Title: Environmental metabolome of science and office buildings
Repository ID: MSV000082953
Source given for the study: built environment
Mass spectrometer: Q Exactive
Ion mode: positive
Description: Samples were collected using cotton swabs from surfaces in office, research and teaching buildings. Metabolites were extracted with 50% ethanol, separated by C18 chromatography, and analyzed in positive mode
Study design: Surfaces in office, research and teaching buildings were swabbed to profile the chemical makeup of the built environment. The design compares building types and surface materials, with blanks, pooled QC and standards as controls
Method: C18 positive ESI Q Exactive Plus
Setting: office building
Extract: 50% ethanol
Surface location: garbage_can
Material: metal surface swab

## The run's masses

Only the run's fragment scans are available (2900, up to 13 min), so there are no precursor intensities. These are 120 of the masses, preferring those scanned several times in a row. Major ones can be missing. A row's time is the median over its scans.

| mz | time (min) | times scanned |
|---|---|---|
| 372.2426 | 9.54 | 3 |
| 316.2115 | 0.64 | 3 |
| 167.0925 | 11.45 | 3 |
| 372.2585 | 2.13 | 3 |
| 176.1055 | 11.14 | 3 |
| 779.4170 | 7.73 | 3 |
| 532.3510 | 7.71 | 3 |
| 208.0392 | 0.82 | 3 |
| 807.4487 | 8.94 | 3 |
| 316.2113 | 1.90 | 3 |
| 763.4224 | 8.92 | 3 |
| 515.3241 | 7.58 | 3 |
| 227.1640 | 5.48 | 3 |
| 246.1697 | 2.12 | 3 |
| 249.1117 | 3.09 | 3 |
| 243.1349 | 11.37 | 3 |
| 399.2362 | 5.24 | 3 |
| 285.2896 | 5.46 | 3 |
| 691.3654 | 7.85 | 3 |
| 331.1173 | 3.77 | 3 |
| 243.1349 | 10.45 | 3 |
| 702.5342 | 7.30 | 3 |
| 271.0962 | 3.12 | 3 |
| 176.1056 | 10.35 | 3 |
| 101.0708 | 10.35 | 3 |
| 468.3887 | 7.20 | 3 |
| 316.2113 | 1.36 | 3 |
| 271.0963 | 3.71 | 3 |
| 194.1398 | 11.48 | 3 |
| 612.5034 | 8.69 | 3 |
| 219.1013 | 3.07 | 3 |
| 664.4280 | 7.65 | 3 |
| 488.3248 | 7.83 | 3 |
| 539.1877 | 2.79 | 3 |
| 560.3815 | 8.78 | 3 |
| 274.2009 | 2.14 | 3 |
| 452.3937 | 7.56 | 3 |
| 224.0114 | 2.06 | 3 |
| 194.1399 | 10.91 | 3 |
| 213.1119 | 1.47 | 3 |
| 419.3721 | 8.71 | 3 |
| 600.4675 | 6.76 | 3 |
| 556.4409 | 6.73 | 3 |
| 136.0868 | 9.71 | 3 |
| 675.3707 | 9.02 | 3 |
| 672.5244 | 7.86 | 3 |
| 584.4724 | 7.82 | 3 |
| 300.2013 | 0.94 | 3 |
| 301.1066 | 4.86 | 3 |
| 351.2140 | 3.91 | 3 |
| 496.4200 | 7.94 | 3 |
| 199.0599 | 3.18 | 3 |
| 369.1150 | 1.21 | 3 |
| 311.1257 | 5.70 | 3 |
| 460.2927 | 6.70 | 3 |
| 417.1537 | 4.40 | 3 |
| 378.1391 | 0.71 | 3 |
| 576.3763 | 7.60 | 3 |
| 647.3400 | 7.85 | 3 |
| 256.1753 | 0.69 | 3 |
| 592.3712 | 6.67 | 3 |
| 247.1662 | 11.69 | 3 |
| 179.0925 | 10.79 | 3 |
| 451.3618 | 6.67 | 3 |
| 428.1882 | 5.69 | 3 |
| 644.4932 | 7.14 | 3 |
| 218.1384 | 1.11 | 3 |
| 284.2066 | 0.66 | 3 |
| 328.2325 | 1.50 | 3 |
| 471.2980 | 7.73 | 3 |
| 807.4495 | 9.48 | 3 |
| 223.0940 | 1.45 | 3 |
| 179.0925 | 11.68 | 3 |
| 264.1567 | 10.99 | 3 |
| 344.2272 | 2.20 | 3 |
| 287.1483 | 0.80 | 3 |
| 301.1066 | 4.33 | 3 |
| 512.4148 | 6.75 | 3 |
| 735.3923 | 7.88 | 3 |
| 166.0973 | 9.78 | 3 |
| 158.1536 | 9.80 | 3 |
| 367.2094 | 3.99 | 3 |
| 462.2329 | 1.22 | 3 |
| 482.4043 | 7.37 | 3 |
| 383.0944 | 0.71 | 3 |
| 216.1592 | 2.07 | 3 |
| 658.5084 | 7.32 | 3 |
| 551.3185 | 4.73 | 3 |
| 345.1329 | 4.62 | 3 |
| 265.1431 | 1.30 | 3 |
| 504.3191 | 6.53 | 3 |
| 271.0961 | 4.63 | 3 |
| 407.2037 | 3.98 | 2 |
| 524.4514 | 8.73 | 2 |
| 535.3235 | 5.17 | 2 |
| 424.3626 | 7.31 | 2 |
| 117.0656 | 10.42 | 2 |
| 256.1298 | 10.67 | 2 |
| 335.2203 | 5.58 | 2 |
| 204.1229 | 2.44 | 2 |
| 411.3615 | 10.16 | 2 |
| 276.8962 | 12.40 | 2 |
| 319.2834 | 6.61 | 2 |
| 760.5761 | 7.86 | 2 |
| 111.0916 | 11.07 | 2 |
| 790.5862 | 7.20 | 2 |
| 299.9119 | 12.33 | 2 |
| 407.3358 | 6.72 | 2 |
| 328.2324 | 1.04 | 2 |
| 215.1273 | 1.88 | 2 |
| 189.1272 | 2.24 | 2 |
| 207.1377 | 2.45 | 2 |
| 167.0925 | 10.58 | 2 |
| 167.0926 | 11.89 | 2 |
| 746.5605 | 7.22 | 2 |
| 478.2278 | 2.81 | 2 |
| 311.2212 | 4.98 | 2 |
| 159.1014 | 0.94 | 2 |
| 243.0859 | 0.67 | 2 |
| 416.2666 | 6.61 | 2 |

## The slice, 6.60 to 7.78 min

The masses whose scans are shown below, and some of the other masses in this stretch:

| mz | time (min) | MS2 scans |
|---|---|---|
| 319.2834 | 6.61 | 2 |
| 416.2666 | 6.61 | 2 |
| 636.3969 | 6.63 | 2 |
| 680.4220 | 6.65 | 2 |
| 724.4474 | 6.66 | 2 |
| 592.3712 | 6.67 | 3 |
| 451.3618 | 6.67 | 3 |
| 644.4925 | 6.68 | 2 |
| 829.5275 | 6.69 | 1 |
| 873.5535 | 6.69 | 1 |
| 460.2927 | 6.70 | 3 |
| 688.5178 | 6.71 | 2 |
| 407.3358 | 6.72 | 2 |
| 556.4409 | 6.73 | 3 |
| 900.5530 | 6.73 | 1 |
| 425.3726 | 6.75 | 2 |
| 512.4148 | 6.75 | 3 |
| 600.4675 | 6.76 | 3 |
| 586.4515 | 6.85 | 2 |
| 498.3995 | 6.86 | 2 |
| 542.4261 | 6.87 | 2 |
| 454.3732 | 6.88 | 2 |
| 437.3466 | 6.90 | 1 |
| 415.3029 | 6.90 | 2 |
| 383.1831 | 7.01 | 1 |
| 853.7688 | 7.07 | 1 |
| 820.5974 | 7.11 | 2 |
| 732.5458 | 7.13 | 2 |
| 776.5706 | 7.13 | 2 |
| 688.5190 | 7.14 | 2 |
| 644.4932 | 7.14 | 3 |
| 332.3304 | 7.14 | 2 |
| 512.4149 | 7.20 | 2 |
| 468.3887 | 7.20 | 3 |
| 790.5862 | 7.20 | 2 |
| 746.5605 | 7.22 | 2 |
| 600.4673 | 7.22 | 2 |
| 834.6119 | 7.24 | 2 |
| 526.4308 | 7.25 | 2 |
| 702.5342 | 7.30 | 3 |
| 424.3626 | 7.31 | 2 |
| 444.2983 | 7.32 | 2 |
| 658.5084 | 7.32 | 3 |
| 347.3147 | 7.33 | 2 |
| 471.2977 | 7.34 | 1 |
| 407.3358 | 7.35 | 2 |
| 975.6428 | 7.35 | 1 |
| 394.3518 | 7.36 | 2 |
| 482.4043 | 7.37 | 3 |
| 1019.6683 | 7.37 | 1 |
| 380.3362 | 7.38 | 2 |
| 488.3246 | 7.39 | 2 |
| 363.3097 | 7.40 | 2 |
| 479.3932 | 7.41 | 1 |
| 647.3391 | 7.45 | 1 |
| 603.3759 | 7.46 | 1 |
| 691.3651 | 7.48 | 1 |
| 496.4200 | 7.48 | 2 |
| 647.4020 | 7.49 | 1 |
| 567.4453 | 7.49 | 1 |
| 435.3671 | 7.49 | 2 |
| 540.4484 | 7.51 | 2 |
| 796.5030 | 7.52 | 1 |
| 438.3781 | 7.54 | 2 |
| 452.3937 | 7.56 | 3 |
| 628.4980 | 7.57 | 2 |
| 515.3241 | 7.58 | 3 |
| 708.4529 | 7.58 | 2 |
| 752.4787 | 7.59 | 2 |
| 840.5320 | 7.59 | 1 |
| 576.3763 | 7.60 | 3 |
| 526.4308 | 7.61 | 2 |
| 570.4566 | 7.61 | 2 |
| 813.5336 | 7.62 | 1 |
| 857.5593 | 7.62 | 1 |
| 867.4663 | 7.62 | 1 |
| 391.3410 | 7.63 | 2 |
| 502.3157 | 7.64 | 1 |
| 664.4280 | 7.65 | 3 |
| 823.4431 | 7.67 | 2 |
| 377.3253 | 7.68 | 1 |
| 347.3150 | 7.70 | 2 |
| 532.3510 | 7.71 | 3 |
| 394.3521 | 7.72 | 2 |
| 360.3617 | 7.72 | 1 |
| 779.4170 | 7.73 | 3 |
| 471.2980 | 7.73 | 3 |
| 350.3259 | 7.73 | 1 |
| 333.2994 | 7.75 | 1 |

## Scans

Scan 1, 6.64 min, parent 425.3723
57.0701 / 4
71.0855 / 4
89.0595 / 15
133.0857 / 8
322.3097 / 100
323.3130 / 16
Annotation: Tentatively CCCCCCCCC=CCCCCCCCC(=O)NCCC[N+](C)(C)CC(=O)[O-] or a related isomer (C25H48N2O3, [M+H]+). Class: Carboxylic acids and derivatives.
Peak assignments: 57.0701 C4H9+; 71.0855 C5H11+; 322.3097 C21H40NO+

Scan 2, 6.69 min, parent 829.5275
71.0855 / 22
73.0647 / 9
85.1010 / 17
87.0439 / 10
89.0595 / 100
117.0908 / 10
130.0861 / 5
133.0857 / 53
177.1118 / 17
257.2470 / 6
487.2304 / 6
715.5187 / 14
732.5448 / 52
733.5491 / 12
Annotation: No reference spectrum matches. No confident formula. Small ions: 133.0857 C6H13O3+, 117.0908 C6H13O2+, 89.0595 C4H9O2+, 87.0439 C4H7O2+, 85.1010 C6H13+, 73.0647 C4H9O+, 71.0855 C5H11+.

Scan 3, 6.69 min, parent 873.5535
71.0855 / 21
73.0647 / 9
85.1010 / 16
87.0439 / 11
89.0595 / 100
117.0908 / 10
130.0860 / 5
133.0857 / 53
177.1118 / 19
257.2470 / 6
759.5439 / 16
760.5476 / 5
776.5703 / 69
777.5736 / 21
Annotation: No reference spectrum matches. No confident formula. Small ions: 133.0857 C6H13O3+, 117.0908 C6H13O2+, 89.0595 C4H9O2+, 87.0439 C4H7O2+, 85.1010 C6H13+, 73.0647 C4H9O+, 71.0855 C5H11+.

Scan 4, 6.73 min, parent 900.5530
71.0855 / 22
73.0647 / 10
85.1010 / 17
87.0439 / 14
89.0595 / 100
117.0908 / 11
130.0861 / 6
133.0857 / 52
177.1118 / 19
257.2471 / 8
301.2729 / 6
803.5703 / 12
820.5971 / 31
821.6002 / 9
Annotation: Tentatively CCCCCCCCCCCCOCCOCCOCCOCCOCCOCCOCCOCCOCCOCCOCCOCCOCCOCCOS(=O)(=O)O or a related isomer (C40H82O18S, [M+NH4]+).
Peak assignments: 71.0855 C5H11+; 73.0647 C4H9O+; 85.1010 C6H13+; 87.0439 C4H7O2+; 89.0595 C4H9O2+; 117.0908 C6H13O2+; 133.0857 C6H13O3+; 177.1118 C8H17O4+; 257.2471 C16H33O2+; 301.2729 C18H37O3+; 803.5703 C40H83O15+ (H3NO3S lost)

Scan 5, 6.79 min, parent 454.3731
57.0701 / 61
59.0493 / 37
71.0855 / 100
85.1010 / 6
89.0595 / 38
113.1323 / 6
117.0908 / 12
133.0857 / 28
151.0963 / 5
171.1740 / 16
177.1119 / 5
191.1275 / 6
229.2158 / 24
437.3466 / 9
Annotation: Ion C23H52NO7+, likely [M+NH4]+ of C23H48O7; structure open. Class: Organooxygen compounds.
Peak assignments: 57.0701 C4H9+; 59.0493 C3H7O+; 71.0855 C5H11+; 85.1010 C6H13+; 89.0595 C4H9O2+; 113.1323 C8H17+; 117.0908 C6H13O2+; 133.0857 C6H13O3+; 151.0963 C6H15O4+; 171.1740 C11H23O+; 177.1119 C8H17O4+; 191.1275 C9H19O4+; 229.2158 C14H29O2+; 437.3466 C23H49O7+ (NH3 lost)
Candidates for C23H48O7 [M+NH4]+, with the chance of each: CCCCCCCCOCC(C)OCC(C)OCC(C)OCCOCCOCCO (in silico) (18%); not listed (82%)

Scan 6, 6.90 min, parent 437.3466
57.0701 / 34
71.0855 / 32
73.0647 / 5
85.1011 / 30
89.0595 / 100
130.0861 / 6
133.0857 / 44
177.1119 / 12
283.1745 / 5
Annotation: Elutes with scan 5, and together they fit one molecule, C23H48O7, as [M+NH4]+ there and [M+H]+ here. Tentatively CCCCCCCCCCCOCCOCCOCCOCCOCCOCCO or a related isomer (C23H48O7, [M+H]+). Class: Organooxygen compounds.
Peak assignments: 57.0701 C4H9+; 71.0855 C5H11+; 73.0647 C4H9O+; 85.1011 C6H13+; 89.0595 C4H9O2+; 133.0857 C6H13O3+; 177.1119 C8H17O4+; 283.1745 C12H27O7+

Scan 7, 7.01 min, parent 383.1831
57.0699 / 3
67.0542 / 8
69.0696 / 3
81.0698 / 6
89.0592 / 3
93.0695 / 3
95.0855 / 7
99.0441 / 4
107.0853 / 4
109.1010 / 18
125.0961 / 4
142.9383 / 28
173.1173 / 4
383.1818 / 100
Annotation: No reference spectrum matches. No confident formula. Small ions: 173.1173 C9H17O3+, 125.0961 C8H13O+, 109.1010 C8H13+, 107.0853 C8H11+, 99.0441 C5H7O2+, 95.0855 C7H11+, 93.0695 C7H9+, 89.0592 C4H9O2+, 81.0698 C6H9+, 69.0696 C5H9+, 67.0542 C5H7+, 57.0699 C4H9+.

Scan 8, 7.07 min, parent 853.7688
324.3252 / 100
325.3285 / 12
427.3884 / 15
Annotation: Ion formula probably C50H101N4O6+.
Peak assignments: 324.3252 C21H42NO+; 427.3884 C25H51N2O3+

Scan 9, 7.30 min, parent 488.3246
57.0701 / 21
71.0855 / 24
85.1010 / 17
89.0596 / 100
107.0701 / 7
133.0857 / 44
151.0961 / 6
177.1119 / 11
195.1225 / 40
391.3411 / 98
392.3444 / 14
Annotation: Likely CCCCCCCCCCCCCCOCCOCCOCCOCCOS(=O)(=O)O or a close isomer (C22H46O8S, [M+NH4]+). Class: Organic sulfuric acids and derivatives.
Peak assignments: 57.0701 C4H9+; 71.0855 C5H11+; 85.1010 C6H13+; 89.0596 C4H9O2+; 107.0701 C4H11O3+; 133.0857 C6H13O3+; 151.0961 C6H15O4+; 177.1119 C8H17O4+; 195.1225 C8H19O5+; 391.3411 C22H47O5+ (H3NO3S lost)

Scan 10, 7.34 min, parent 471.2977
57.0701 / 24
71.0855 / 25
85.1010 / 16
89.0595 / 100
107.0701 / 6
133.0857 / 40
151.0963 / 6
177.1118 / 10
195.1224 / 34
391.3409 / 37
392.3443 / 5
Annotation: Comes out with scan 9, and the two masses fit one molecule, C22H46O8S, as [M+NH4]+ there and [M+H]+ here. So this ion is probably C22H47O8S+.
Peak assignments: 57.0701 C4H9+; 71.0855 C5H11+; 85.1010 C6H13+; 89.0595 C4H9O2+; 107.0701 C4H11O3+; 133.0857 C6H13O3+; 151.0963 C6H15O4+; 177.1118 C8H17O4+; 195.1224 C8H19O5+; 391.3409 C22H47O5+ (SO3 lost)
Candidates for C22H46O8S [M+H]+, with the chance of each: CCCCCCCCCCCCCCOCCOCCOCCOCCOS(=O)(=O)O (49%); not listed (51%)

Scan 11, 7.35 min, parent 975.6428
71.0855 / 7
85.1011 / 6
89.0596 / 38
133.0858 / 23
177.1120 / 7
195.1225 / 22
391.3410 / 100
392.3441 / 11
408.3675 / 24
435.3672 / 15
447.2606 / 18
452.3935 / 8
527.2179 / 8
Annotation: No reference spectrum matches. No confident formula. Small ions: 133.0858 C6H13O3+, 89.0596 C4H9O2+, 85.1011 C6H13+, 71.0855 C5H11+.

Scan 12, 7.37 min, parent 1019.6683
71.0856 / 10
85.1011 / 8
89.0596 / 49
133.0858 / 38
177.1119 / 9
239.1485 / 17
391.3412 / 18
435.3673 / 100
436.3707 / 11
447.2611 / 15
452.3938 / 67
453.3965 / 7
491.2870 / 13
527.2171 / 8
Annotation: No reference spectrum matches. No confident formula. Small ions: 133.0858 C6H13O3+, 89.0596 C4H9O2+, 85.1011 C6H13+, 71.0856 C5H11+.

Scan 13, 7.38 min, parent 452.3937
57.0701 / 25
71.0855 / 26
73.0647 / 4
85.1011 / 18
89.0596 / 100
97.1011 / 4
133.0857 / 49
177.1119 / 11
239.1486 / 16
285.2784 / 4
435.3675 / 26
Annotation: Tentatively CCCCCCCCCCCCCCOCCOCCOCCOCCOCCO or a related isomer (C24H50O6, [M+NH4]+). Class: Organooxygen compounds.
Peak assignments: 57.0701 C4H9+; 71.0855 C5H11+; 73.0647 C4H9O+; 85.1011 C6H13+; 97.1011 C7H13+; 239.1486 C10H23O6+; 435.3675 C24H51O6+ (NH3 lost)

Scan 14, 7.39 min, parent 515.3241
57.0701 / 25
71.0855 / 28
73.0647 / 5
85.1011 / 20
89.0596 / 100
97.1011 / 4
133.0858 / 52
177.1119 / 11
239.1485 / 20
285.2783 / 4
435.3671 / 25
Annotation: Ion formula probably C24H51O9S+.
Peak assignments: 57.0701 C4H9+; 71.0855 C5H11+; 73.0647 C4H9O+; 85.1011 C6H13+; 89.0596 C4H9O2+; 97.1011 C7H13+; 133.0858 C6H13O3+; 177.1119 C8H17O4+; 239.1485 C10H23O6+; 285.2783 C18H37O2+; 435.3671 C24H51O6+ (SO3 lost)
Candidates for C24H50O9S [M+H]+, with the chance of each: CCCCCCCCCCCCCCOCCOCCOCCOCCOCCOS(=O)(=O)O (29%); not listed (71%)

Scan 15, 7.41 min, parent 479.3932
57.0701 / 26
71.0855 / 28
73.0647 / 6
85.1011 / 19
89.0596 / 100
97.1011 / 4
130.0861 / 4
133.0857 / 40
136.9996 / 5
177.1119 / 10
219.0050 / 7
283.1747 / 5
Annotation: Tentatively 3,6,9,12,15,18-Hexaoxadotriacontan-1-ol, CCCCCCCCCCCCCCOCCOCCOCCOCCOCCOCCO or a related isomer (C26H54O7, [M+H]+). Class: Organooxygen compounds.
Peak assignments: 57.0701 C4H9+; 71.0855 C5H11+; 73.0647 C4H9O+; 85.1011 C6H13+; 97.1011 C7H13+; 283.1747 C12H27O7+

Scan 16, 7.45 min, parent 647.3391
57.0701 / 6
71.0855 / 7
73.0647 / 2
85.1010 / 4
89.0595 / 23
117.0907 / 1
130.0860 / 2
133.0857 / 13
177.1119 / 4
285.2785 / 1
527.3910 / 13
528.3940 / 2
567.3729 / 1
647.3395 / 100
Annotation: Ion formula probably C30H56KO12+. Another ion of the same compound would help confirm this.
Peak assignments: 57.0701 C4H9+; 71.0855 C5H11+; 73.0647 C4H9O+; 85.1010 C6H13+; 89.0595 C4H9O2+; 117.0907 C6H13O2+; 133.0857 C6H13O3+; 177.1119 C8H17O4+; 285.2785 C18H37O2+; 567.3729 C28H55O11+ (C2HKO lost); 647.3395 C30H56KO12+ precursor

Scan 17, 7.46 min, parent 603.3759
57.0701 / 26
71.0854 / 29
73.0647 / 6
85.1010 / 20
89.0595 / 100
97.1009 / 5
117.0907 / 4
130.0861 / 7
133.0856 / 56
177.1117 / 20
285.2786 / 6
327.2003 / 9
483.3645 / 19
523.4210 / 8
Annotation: Tentatively CCCCCCCCCCCCCCOCCOCCOCCOCCOCCOCCOCCOS(=O)(=O)O or a related isomer (C28H58O11S, [M+H]+).
Peak assignments: 57.0701 C4H9+; 71.0854 C5H11+; 73.0647 C4H9O+; 85.1010 C6H13+; 89.0595 C4H9O2+; 97.1009 C7H13+; 117.0907 C6H13O2+; 133.0856 C6H13O3+; 177.1117 C8H17O4+; 285.2786 C18H37O2+; 327.2003 C14H31O8+; 523.4210 C28H59O8+ (SO3 lost)

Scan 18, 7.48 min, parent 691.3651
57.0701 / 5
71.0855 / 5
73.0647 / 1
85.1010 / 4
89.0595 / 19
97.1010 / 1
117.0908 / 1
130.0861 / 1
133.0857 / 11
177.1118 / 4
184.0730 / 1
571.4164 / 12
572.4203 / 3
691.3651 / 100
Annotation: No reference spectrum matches. No confident formula. Small ions: 133.0857 C6H13O3+, 130.0861 C6H12NO2+, 117.0908 C6H13O2+, 97.1010 C7H13+, 89.0595 C4H9O2+, 85.1010 C6H13+, 73.0647 C4H9O+, 71.0855 C5H11+, 57.0701 C4H9+.

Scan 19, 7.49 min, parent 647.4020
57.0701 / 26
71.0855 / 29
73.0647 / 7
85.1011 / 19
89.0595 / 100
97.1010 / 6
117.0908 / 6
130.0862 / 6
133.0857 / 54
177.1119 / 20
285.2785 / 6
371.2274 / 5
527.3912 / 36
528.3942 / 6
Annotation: The ion is C30H63O12S+. Another ion of the same compound would help confirm this.
Peak assignments: 57.0701 C4H9+; 71.0855 C5H11+; 73.0647 C4H9O+; 85.1011 C6H13+; 89.0595 C4H9O2+; 97.1010 C7H13+; 117.0908 C6H13O2+; 133.0857 C6H13O3+; 177.1119 C8H17O4+; 285.2785 C18H37O2+; 371.2274 C16H35O9+

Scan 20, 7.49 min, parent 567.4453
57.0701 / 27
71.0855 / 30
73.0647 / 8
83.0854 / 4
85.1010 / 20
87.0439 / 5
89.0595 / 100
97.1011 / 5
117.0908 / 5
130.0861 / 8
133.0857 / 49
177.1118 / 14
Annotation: Tentatively CCCCCCCCCCCCCCOCCOCCOCCOCCOCCOCCOCCOCCO or a related isomer (C30H62O9, [M+H]+).
Peak assignments: 57.0701 C4H9+; 71.0855 C5H11+; 73.0647 C4H9O+; 83.0854 C6H11+; 85.1010 C6H13+; 87.0439 C4H7O2+; 89.0595 C4H9O2+; 97.1011 C7H13+; 117.0908 C6H13O2+; 133.0857 C6H13O3+; 177.1118 C8H17O4+

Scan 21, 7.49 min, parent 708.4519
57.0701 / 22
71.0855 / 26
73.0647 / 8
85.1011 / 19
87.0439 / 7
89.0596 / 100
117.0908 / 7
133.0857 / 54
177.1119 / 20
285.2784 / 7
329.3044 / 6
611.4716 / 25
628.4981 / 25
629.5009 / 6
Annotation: Tentatively CCCCCCCCCCCCCCOCCOCCOCCOCCOCCOCCOCCOCCOCCOS(=O)(=O)O or a related isomer (C32H66O13S, [M+NH4]+).
Peak assignments: 57.0701 C4H9+; 71.0855 C5H11+; 73.0647 C4H9O+; 85.1011 C6H13+; 87.0439 C4H7O2+; 89.0596 C4H9O2+; 117.0908 C6H13O2+; 133.0857 C6H13O3+; 177.1119 C8H17O4+; 285.2784 C18H37O2+; 329.3044 C20H41O3+; 611.4716 C32H67O10+ (H3NO3S lost)

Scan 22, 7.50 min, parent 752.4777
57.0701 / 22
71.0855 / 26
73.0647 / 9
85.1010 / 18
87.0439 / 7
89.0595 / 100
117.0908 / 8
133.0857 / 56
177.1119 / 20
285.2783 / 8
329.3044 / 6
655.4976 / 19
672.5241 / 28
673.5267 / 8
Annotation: Tentatively CCCCCCCCCCCCCCOCCOCCOCCOCCOCCOCCOCCOCCOCCOCCOS(=O)(=O)O or a related isomer (C34H70O14S, [M+NH4]+). Class: Organic sulfuric acids and derivatives.
Peak assignments: 57.0701 C4H9+; 71.0855 C5H11+; 73.0647 C4H9O+; 85.1010 C6H13+; 87.0439 C4H7O2+; 89.0595 C4H9O2+; 117.0908 C6H13O2+; 133.0857 C6H13O3+; 177.1119 C8H17O4+; 285.2783 C18H37O2+; 329.3044 C20H41O3+; 655.4976 C34H71O11+ (H3NO3S lost)

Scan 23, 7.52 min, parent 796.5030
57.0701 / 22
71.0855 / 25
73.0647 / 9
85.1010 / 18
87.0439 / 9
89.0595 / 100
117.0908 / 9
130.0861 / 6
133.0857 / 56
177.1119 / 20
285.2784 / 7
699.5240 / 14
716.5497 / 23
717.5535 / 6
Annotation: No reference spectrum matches. No confident formula. Small ions: 133.0857 C6H13O3+, 130.0861 C6H12NO2+, 117.0908 C6H13O2+, 89.0595 C4H9O2+, 87.0439 C4H7O2+, 85.1010 C6H13+, 73.0647 C4H9O+, 71.0855 C5H11+, 57.0701 C4H9+.

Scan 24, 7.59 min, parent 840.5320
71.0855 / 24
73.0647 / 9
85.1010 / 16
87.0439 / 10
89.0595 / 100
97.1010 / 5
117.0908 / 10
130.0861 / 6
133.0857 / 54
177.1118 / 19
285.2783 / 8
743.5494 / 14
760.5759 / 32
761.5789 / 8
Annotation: Tentatively CCCCCCCCCCCCCCOCCOCCOCCOCCOCCOCCOCCOCCOCCOCCOCCOCCOS(=O)(=O)O or a related isomer (C38H78O16S, [M+NH4]+).
Peak assignments: 71.0855 C5H11+; 73.0647 C4H9O+; 85.1010 C6H13+; 87.0439 C4H7O2+; 89.0595 C4H9O2+; 97.1010 C7H13+; 117.0908 C6H13O2+; 133.0857 C6H13O3+; 177.1118 C8H17O4+; 285.2783 C18H37O2+; 743.5494 C38H79O13+ (H3NO3S lost)

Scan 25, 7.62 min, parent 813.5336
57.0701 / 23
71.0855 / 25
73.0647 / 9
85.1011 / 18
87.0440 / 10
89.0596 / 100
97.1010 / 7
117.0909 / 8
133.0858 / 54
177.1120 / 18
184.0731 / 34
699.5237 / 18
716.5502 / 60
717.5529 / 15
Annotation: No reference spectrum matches. No confident formula. Small ions: 133.0858 C6H13O3+, 117.0909 C6H13O2+, 97.1010 C7H13+, 89.0596 C4H9O2+, 87.0440 C4H7O2+, 85.1011 C6H13+, 73.0647 C4H9O+, 71.0855 C5H11+, 57.0701 C4H9+.

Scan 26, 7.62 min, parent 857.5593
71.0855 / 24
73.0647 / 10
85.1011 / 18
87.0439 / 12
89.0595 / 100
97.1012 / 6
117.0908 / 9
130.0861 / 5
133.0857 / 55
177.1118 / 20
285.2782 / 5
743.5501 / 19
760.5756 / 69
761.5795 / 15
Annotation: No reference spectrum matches. No confident formula. Small ions: 133.0857 C6H13O3+, 130.0861 C6H12NO2+, 117.0908 C6H13O2+, 97.1012 C7H13+, 89.0595 C4H9O2+, 87.0439 C4H7O2+, 85.1011 C6H13+, 73.0647 C4H9O+, 71.0855 C5H11+.

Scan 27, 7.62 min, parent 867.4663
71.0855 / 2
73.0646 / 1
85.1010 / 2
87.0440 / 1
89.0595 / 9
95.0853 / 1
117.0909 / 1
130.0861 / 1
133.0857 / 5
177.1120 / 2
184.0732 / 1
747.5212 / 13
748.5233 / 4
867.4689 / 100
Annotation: Elutes with scan 24, and together they fit one molecule, C38H78O16S, as [M+NH4]+ there and [M+2Na-H]+ here. From this scan alone: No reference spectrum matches. No confident formula. Small ions: 133.0857 C6H13O3+, 130.0861 C6H12NO2+, 117.0909 C6H13O2+, 95.0853 C7H11+, 89.0595 C4H9O2+, 87.0440 C4H7O2+, 85.1010 C6H13+, 73.0646 C4H9O+, 71.0855 C5H11+.

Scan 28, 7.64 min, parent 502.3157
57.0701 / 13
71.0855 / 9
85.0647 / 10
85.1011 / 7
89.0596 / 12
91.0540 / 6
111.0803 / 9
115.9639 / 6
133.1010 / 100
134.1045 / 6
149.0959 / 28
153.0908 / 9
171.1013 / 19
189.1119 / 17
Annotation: Likely CCCc1ccc(C2OC(C(O)CO)C3OC(c4ccc(CCC)cc4)OC(CCC)C3O2)cc1 (C29H40O6, [M+NH4]+). Class: Benzene and substituted derivatives.
Peak assignments: 57.0701 C4H9+; 71.0855 C5H11+; 85.0647 C5H9O+; 85.1011 C6H13+; 91.0540 C7H7+ benzyl/tropylium; 111.0803 C7H11O+; 133.1010 C10H13+; 149.0959 C10H13O+; 153.0908 C9H13O2+; 171.1013 C9H15O3+; 189.1119 C9H17O4+
Candidates for C29H40O6 [M+NH4]+, with the chance of each: CCCc1ccc(C2OC(C(O)CO)C3OC(c4ccc(CCC)cc4)OC(CCC)C3O2)cc1 (79%); not listed (21%)

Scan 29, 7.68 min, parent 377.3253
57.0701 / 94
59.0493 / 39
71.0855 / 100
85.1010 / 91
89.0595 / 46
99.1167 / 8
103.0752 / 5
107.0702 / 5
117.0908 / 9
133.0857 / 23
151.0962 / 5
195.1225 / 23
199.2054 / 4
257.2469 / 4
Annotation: The ion is C21H45O5+. Class: Organooxygen compounds.
Peak assignments: 57.0701 C4H9+; 59.0493 C3H7O+; 71.0855 C5H11+; 85.1010 C6H13+; 99.1167 C7H15+; 103.0752 C5H11O2+; 107.0702 C4H11O3+; 117.0908 C6H13O2+; 151.0962 C6H15O4+; 195.1225 C8H19O5+; 199.2054 C13H27O+; 257.2469 C16H33O2+

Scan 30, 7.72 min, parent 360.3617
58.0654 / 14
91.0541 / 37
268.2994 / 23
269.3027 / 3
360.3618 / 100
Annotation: The ion is C25H46N+. Class: Benzene and substituted derivatives.
Peak assignments: 58.0654 C3H8N+; 91.0541 C7H7+; 268.2994 C18H38N+ (C7H8 lost); 360.3618 C25H46N+ precursor

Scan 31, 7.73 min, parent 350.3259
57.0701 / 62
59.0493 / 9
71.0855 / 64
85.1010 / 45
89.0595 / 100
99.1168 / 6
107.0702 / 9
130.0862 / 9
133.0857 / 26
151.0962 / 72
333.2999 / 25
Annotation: Tentatively 2-[2-(2-tridecoxyethoxy)ethoxy]ethanol, CCCCCCCCCCCCCOCCOCCOCCO or a related isomer (C19H40O4, [M+NH4]+). Class: Organooxygen compounds.
Peak assignments: 57.0701 C4H9+; 59.0493 C3H7O+; 71.0855 C5H11+; 85.1010 C6H13+; 99.1168 C7H15+; 107.0702 C4H11O3+; 151.0962 C6H15O4+; 333.2999 C19H41O4+ (NH3 lost)

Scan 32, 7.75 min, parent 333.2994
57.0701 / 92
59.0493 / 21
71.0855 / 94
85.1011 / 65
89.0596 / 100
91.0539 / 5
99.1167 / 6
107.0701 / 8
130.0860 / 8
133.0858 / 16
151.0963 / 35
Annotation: Comes out with scan 31, and together they fit one molecule, C19H40O4, as [M+NH4]+ there and [M+H]+ here. So this ion is probably C19H41O4+.
Peak assignments: 57.0701 C4H9+; 59.0493 C3H7O+; 71.0855 C5H11+; 85.1011 C6H13+; 91.0539 C7H7+; 99.1167 C7H15+; 107.0701 C4H11O3+; 151.0963 C6H15O4+

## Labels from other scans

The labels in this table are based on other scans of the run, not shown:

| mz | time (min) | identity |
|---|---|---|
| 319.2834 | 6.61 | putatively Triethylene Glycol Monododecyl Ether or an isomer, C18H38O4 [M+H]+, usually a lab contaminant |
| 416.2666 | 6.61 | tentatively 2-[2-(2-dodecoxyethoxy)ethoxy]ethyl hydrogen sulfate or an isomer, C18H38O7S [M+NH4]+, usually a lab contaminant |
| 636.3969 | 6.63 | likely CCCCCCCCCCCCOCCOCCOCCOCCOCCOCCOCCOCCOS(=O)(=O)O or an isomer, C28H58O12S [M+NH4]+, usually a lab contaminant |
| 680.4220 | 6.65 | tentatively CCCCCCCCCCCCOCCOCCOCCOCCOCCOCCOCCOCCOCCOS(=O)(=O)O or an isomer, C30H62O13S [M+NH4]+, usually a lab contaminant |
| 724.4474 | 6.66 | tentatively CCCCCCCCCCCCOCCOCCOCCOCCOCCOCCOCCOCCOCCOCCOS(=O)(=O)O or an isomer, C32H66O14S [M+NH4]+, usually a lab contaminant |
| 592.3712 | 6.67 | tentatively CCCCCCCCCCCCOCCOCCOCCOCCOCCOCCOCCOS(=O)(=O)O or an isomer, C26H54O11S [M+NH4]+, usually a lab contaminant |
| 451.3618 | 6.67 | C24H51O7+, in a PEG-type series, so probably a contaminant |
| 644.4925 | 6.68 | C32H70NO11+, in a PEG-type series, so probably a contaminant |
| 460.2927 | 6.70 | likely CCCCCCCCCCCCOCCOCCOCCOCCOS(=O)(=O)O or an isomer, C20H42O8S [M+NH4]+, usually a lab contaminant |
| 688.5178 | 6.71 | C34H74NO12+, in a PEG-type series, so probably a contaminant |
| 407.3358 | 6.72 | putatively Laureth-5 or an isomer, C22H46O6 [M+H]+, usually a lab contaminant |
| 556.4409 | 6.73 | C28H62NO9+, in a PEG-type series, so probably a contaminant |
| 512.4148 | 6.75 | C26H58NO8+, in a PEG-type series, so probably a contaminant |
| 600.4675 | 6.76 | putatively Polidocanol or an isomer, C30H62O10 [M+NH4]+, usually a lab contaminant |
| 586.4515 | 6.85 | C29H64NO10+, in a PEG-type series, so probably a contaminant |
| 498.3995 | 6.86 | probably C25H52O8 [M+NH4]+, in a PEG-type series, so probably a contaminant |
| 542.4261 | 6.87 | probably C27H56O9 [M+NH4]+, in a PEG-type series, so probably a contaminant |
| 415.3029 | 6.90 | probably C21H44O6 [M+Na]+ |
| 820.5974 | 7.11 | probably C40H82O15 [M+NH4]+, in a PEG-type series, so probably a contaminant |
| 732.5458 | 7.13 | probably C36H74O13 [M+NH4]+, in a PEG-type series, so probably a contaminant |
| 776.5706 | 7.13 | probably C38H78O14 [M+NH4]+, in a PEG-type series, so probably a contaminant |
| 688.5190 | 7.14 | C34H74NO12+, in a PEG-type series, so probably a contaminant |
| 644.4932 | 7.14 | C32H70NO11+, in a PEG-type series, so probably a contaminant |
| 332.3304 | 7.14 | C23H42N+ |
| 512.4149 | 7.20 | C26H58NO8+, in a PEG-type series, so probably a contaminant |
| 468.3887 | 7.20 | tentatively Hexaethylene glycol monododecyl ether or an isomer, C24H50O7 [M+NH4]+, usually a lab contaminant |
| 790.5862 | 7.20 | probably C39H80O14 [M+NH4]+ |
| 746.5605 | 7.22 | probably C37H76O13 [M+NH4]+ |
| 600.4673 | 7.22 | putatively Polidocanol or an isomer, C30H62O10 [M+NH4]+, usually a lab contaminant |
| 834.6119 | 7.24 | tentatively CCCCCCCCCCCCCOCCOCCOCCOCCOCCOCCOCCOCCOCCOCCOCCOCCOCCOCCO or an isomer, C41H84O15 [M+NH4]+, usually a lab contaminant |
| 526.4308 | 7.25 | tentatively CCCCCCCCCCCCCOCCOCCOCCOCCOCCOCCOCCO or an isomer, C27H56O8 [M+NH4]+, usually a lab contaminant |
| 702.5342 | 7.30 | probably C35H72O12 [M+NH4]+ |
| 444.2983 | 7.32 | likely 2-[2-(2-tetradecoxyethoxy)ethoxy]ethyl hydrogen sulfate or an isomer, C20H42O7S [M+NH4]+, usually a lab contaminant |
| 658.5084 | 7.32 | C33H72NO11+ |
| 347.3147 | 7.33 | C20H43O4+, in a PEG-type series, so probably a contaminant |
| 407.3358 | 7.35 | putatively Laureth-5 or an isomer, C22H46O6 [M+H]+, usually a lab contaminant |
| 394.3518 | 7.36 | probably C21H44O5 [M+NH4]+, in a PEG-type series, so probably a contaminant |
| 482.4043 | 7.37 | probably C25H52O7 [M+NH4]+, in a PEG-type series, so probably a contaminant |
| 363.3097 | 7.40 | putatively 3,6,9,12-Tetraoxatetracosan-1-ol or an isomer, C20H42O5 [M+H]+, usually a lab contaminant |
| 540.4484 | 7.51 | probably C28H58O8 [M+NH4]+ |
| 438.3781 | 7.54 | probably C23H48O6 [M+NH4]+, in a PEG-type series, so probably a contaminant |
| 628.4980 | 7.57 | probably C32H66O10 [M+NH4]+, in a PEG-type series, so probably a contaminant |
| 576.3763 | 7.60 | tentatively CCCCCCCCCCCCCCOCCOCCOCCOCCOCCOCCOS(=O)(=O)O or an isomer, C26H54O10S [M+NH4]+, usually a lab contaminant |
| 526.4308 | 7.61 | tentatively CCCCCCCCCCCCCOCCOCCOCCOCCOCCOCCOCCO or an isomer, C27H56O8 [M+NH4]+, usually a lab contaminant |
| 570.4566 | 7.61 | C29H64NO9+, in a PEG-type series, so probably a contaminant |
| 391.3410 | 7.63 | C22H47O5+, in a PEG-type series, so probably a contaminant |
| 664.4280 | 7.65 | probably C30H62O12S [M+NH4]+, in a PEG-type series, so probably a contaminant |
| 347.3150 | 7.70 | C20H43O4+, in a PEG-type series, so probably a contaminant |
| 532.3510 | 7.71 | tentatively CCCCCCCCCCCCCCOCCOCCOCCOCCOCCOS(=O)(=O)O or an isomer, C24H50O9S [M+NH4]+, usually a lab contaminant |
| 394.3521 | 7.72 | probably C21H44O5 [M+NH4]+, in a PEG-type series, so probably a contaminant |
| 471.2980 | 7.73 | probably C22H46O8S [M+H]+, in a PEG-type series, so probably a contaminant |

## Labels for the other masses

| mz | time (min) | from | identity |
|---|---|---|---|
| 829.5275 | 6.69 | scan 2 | not assigned |
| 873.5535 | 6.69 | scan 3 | not assigned |
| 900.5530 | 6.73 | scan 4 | tentatively CCCCCCCCCCCCOCCOCCOCCOCCOCCOCCOCCOCCOCCOCCOCCOCCOCCOCCOS(=O)(=O)O or an isomer, C40H82O18S [M+NH4]+, usually a lab contaminant |
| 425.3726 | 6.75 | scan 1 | tentatively CCCCCCCCC=CCCCCCCCC(=O)NCCC[N+](C)(C)CC(=O)[O-] or an isomer, C25H48N2O3 [M+H]+, usually a lab contaminant |
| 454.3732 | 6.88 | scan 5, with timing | probably [M+NH4]+ of the molecule that gives 437.3466 (tentatively CCCCCCCCCCCOCCOCCOCCOCCOCCOCCO or an isomer), usually a lab contaminant |
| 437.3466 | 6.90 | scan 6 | tentatively CCCCCCCCCCCOCCOCCOCCOCCOCCOCCO or an isomer, C23H48O7 [M+H]+, usually a lab contaminant |
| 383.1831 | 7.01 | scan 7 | not assigned |
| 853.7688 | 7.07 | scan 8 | tentatively C50H101N4O6+ |
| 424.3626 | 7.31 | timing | probably [M+NH4]+ of the molecule that gives 407.3358 (putatively Laureth-5 or an isomer), usually a lab contaminant |
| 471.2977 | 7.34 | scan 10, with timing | probably [M+H]+ of the molecule that gives 488.3246 (likely CCCCCCCCCCCCCCOCCOCCOCCOCCOS(=O)(=O)O or an isomer), usually a lab contaminant |
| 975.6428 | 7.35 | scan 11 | not assigned |
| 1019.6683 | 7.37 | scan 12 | not assigned |
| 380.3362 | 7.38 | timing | probably [M+NH4]+ of the molecule that gives 363.3097 (putatively 3,6,9,12-Tetraoxatetracosan-1-ol or an isomer), usually a lab contaminant |
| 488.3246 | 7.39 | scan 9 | likely CCCCCCCCCCCCCCOCCOCCOCCOCCOS(=O)(=O)O or an isomer, C22H46O8S [M+NH4]+, usually a lab contaminant |
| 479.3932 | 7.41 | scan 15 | tentatively 3,6,9,12,15,18-Hexaoxadotriacontan-1-ol or an isomer, C26H54O7 [M+H]+, usually a lab contaminant |
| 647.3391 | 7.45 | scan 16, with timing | tentatively C30H56KO12+, though it may just be [M+2Na-H]+ of the molecule that gives 603.3759 (C28H58O11S), usually a lab contaminant |
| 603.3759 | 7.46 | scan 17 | tentatively CCCCCCCCCCCCCCOCCOCCOCCOCCOCCOCCOCCOS(=O)(=O)O or an isomer, C28H58O11S [M+H]+, usually a lab contaminant |
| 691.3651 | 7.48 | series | probably an ethoxylated polymer, one of a series 44.026 Da apart in neutral mass |
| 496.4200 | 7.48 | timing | probably [M+NH4]+ of the molecule that gives 479.3932 (tentatively 3,6,9,12,15,18-Hexaoxadotriacontan-1-ol or an isomer), usually a lab contaminant |
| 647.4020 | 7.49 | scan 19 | probably C30H63O12S+, in a PEG-type series, so probably a contaminant |
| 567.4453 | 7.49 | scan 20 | tentatively CCCCCCCCCCCCCCOCCOCCOCCOCCOCCOCCOCCOCCO or an isomer, C30H62O9 [M+H]+, usually a lab contaminant |
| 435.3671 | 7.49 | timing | probably [M+H]+ of the molecule that gives 452.3937 (tentatively CCCCCCCCCCCCCCOCCOCCOCCOCCOCCO or an isomer), usually a lab contaminant |
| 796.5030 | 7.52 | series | probably an ethoxylated polymer, one of a series 44.026 Da apart in neutral mass |
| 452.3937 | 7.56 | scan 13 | tentatively CCCCCCCCCCCCCCOCCOCCOCCOCCOCCO or an isomer, C24H50O6 [M+NH4]+, usually a lab contaminant |
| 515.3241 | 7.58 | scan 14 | tentatively C24H51O9S+, in a PEG-type series, so probably a contaminant |
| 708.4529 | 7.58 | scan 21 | tentatively CCCCCCCCCCCCCCOCCOCCOCCOCCOCCOCCOCCOCCOCCOS(=O)(=O)O or an isomer, C32H66O13S [M+NH4]+, usually a lab contaminant |
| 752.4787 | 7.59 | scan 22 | tentatively CCCCCCCCCCCCCCOCCOCCOCCOCCOCCOCCOCCOCCOCCOCCOS(=O)(=O)O or an isomer, C34H70O14S [M+NH4]+, usually a lab contaminant |
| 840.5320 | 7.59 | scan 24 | tentatively CCCCCCCCCCCCCCOCCOCCOCCOCCOCCOCCOCCOCCOCCOCCOCCOCCOS(=O)(=O)O or an isomer, C38H78O16S [M+NH4]+, usually a lab contaminant |
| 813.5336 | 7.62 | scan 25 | not assigned |
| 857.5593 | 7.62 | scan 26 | not assigned |
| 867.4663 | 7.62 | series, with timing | probably [M+2Na-H]+ of the molecule that gives 840.5320 (C38H78O16S), usually a lab contaminant |
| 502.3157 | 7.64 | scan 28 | likely CCCc1ccc(C2OC(C(O)CO)C3OC(c4ccc(CCC)cc4)OC(CCC)C3O2)cc1, C29H40O6 [M+NH4]+ |
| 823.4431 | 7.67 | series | probably an ethoxylated polymer, one of a series 44.026 Da apart in neutral mass |
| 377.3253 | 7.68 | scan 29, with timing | probably [M+H]+ of the molecule that gives 394.3521 (C21H44O5), in a PEG-type series, so probably a contaminant |
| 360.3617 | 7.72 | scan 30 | C25H46N+ |
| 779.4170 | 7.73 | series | probably an ethoxylated polymer, one of a series 44.026 Da apart in neutral mass |
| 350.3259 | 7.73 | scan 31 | tentatively 2-[2-(2-tridecoxyethoxy)ethoxy]ethanol or an isomer, C19H40O4 [M+NH4]+, usually a lab contaminant |
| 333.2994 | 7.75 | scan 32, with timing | probably [M+H]+ of the molecule that gives 350.3259 (tentatively 2-[2-(2-tridecoxyethoxy)ethoxy]ethanol or an isomer), usually a lab contaminant |

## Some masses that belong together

- At 6.90 min, 2 masses probably come from one molecule, tentatively CCCCCCCCCCCOCCOCCOCCOCCOCCOCCO or an isomer (C23H48O7), usually a lab contaminant: 437.3466 [M+H]+ and 454.3732 [M+NH4]+.
- At 7.35 min, 2 masses probably come from one molecule, putatively Laureth-5 or an isomer (C22H46O6), usually a lab contaminant: 407.3358 [M+H]+ and 424.3626 [M+NH4]+.
- At 7.39 min, 2 masses probably come from one molecule, likely CCCCCCCCCCCCCCOCCOCCOCCOCCOS(=O)(=O)O or an isomer (C22H46O8S), usually a lab contaminant: 488.3246 [M+NH4]+ and 471.2977 [M+H]+.
- At 7.40 min, 2 masses probably come from one molecule, putatively 3,6,9,12-Tetraoxatetracosan-1-ol or an isomer (C20H42O5), usually a lab contaminant: 363.3097 [M+H]+ and 380.3362 [M+NH4]+.
- At 7.41 min, 2 masses probably come from one molecule, tentatively 3,6,9,12,15,18-Hexaoxadotriacontan-1-ol or an isomer (C26H54O7), usually a lab contaminant: 479.3932 [M+H]+ and 496.4200 [M+NH4]+.
- At 7.56 min, 2 masses probably come from one molecule, tentatively CCCCCCCCCCCCCCOCCOCCOCCOCCOCCO or an isomer (C24H50O6), usually a lab contaminant: 452.3937 [M+NH4]+ and 435.3671 [M+H]+.
- At 7.59 min, 2 masses probably come from one molecule, tentatively CCCCCCCCCCCCCCOCCOCCOCCOCCOCCOCCOCCOCCOCCOCCOCCOCCOS(=O)(=O)O or an isomer (C38H78O16S), usually a lab contaminant: 840.5320 [M+NH4]+ and 867.4663 [M+2Na-H]+.
- At 7.72 min, 2 masses probably come from one molecule, C21H44O5, in a PEG-type series, so probably a contaminant: 394.3521 [M+NH4]+ and 377.3253 [M+H]+.
- At 7.73 min, 2 masses probably come from one molecule, tentatively 2-[2-(2-tridecoxyethoxy)ethoxy]ethanol or an isomer (C19H40O4), usually a lab contaminant: 350.3259 [M+NH4]+ and 333.2994 [M+H]+.